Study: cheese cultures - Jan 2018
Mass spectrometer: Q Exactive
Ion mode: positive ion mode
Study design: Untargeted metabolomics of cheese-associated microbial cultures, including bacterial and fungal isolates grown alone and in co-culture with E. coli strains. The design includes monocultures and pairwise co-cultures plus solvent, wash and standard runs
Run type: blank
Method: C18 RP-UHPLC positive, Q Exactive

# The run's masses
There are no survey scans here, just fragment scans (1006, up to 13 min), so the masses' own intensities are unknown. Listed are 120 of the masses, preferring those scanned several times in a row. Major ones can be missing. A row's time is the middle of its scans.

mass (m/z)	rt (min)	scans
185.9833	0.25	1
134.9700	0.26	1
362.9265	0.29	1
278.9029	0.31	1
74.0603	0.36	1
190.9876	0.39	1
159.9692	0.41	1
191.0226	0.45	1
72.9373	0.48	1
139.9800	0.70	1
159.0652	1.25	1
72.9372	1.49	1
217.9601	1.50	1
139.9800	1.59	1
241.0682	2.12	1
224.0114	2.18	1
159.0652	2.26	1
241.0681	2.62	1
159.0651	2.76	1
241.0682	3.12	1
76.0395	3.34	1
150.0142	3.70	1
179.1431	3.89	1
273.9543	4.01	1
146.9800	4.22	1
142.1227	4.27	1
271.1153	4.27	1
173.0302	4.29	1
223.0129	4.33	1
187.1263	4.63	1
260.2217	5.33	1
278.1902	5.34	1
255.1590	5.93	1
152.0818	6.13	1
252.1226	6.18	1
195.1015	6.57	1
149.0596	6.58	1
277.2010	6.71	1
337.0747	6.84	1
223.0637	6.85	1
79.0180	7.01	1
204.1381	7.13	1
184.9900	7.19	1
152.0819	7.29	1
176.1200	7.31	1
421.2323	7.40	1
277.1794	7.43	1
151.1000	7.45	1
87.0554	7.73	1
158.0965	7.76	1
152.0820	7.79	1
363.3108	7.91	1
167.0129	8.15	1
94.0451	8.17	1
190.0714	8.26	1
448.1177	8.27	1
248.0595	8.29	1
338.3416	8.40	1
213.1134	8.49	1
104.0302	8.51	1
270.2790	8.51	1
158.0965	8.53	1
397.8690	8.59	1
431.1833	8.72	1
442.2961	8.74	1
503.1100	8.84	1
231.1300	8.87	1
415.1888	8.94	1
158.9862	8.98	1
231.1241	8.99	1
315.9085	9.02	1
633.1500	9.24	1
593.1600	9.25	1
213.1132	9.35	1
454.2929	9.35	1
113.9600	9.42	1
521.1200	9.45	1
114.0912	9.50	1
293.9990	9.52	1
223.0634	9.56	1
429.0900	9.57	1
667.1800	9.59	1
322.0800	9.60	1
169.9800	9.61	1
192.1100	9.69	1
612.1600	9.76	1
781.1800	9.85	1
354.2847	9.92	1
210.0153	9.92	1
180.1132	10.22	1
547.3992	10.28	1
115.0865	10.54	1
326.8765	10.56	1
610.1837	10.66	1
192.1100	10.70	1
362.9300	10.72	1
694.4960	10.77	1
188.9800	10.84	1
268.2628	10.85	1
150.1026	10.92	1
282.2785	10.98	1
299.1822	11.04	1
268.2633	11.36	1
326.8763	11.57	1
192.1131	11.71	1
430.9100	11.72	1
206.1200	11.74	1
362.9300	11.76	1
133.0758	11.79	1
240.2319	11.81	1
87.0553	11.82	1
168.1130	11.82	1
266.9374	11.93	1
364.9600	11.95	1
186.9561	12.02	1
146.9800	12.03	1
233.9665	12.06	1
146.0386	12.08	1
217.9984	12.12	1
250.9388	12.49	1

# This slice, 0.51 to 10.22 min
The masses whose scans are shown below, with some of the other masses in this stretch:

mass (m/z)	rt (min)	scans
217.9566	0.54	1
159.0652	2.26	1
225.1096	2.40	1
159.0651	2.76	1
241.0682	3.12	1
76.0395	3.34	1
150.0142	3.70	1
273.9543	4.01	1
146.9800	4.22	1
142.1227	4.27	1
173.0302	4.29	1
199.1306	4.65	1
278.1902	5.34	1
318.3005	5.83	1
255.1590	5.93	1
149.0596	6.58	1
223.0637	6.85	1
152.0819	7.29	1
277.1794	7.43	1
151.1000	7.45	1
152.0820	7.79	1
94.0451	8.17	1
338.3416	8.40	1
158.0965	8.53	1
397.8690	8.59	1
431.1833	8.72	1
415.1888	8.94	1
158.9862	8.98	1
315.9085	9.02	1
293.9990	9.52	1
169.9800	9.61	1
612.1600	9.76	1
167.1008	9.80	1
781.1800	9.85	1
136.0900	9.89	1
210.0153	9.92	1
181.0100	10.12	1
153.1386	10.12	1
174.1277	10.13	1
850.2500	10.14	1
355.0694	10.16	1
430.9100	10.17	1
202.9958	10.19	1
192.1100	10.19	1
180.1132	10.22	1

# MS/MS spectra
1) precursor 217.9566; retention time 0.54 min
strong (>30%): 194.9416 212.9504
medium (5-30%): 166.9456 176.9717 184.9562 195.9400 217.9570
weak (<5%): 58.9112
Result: Likely inorganic or metal-containing ion. Estimated probability 0.80.

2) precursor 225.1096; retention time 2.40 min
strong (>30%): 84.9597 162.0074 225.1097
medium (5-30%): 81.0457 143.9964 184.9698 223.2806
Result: The ion is C10H18NaO4+. This ion alone may not settle the call.

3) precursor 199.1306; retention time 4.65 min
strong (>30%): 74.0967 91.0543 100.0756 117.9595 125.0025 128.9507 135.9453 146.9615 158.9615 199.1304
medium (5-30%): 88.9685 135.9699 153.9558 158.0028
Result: No annotation.

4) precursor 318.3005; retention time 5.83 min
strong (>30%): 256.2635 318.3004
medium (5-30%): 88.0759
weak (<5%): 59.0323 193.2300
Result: Likely formula C18H39NO3 ([M+H]+, ion C18H40NO3+). Estimated probability 0.78. Likely class: Organonitrogen compounds.
Peaks:
88.0759 C4H10NO+
256.2635 C16H34NO+ (C2H6O2 lost)
318.3004 C18H40NO3+ (precursor)

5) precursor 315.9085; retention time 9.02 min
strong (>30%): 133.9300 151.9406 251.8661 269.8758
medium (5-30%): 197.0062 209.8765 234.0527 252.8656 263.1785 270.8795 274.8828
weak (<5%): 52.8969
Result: Likely inorganic or metal-containing ion. Estimated probability 0.80.

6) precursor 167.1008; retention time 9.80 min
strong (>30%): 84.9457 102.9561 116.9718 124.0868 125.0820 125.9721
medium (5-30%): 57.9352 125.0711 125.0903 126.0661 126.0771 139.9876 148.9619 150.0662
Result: Ion formula probably C8H12N3O+. What was isolated is the M+1 isotope of that ion.

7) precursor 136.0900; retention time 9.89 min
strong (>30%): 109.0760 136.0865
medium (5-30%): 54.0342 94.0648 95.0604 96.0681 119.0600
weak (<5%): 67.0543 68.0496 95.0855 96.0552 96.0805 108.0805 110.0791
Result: Unassigned.

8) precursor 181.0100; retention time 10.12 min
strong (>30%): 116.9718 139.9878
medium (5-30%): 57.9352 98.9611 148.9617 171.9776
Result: Likely inorganic or metal-containing ion. Estimated probability 0.80.

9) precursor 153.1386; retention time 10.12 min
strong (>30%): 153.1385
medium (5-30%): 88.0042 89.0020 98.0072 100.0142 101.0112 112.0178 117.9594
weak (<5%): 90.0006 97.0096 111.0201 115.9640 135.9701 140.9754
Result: Ion formula probably C9H17N2+. This ion alone may not settle the call.

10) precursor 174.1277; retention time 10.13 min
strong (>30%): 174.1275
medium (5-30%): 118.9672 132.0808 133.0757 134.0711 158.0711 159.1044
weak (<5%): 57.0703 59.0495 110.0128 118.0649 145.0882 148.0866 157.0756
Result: [M+H]+ of C12H15N; best candidate, uncertain: 2,2,4-Trimethyl-1,2-dihydroquinoline, CC1=CC(C)(C)Nc2ccccc21. Estimated probability 0.61.
Peaks:
57.0703 C4H9+ (C8H7N lost)
118.0649 C8H8N+ (C4H8 lost)
132.0808 C9H10N+ (C3H6 lost)
145.0882 C10H11N+•
159.1044 C11H13N+•
174.1275 C12H16N+ (precursor)
Possible structures for C12H15N [M+H]+ (probability):
2,2,4-Trimethyl-1,2-dihydroquinoline, CC1=CC(C)(C)Nc2ccccc21: 0.61
none of these: 0.39

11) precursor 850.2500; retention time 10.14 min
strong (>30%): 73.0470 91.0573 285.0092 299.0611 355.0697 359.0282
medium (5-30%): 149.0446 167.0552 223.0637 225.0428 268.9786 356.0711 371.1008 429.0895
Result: Likely siloxane background ion. Estimated probability 0.95.

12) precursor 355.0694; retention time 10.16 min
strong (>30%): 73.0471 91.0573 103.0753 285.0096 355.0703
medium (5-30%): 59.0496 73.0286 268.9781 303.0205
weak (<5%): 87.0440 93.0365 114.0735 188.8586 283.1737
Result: Unassigned.

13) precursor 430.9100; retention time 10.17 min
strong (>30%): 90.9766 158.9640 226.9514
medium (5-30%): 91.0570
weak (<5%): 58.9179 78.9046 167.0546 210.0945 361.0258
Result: Likely salt cluster ion. Estimated probability 0.80.

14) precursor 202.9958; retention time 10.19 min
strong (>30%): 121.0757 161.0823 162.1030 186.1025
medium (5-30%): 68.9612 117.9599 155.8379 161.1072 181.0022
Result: No confident match or formula.

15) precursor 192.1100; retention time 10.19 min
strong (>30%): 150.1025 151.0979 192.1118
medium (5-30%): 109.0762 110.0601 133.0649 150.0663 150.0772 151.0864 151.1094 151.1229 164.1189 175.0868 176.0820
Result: Not annotated.

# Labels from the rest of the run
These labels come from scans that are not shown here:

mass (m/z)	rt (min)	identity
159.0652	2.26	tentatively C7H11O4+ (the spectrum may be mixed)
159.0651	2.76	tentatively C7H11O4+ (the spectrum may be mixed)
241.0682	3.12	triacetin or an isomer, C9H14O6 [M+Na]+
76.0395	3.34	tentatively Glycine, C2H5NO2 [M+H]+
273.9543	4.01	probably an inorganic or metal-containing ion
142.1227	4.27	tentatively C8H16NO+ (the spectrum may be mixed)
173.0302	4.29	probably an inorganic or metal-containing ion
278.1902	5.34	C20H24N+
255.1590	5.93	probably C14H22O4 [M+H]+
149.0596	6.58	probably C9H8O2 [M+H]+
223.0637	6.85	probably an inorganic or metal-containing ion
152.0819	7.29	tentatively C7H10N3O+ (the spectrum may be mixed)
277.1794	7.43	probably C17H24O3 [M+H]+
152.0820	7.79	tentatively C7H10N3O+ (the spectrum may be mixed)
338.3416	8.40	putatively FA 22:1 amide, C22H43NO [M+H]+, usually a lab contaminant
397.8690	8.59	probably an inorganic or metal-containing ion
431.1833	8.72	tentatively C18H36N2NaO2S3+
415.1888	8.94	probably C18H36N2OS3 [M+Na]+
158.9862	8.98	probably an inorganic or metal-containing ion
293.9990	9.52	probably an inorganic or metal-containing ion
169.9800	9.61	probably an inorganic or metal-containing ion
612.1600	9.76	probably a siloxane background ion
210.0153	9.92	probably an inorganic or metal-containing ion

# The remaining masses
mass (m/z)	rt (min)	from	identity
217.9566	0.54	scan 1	probably an inorganic or metal-containing ion
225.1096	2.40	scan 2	probably C10H18NaO4+
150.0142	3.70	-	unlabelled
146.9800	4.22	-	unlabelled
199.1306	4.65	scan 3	unlabelled
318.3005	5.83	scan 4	probably C18H39NO3 [M+H]+
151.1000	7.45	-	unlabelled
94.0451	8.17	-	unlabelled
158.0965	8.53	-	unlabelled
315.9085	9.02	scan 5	probably an inorganic or metal-containing ion
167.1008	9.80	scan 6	perhaps an isotope peak of C8H12N3O+
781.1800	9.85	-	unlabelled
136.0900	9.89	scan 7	unlabelled
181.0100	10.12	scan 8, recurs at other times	probably an inorganic or metal-containing ion (perhaps background, or a peak's tail)
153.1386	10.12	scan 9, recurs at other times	tentatively C9H17N2+ (perhaps background, or a peak's tail)
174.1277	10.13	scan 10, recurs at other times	tentatively 2,2,4-Trimethyl-1,2-dihydroquinoline, C12H15N [M+H]+, usually a lab contaminant (perhaps background, or a peak's tail)
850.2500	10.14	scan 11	probably a siloxane background ion
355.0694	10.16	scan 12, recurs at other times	unlabelled (perhaps background, or a peak's tail)
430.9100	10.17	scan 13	probably a salt cluster ion
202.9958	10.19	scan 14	unlabelled
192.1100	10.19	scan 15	unlabelled
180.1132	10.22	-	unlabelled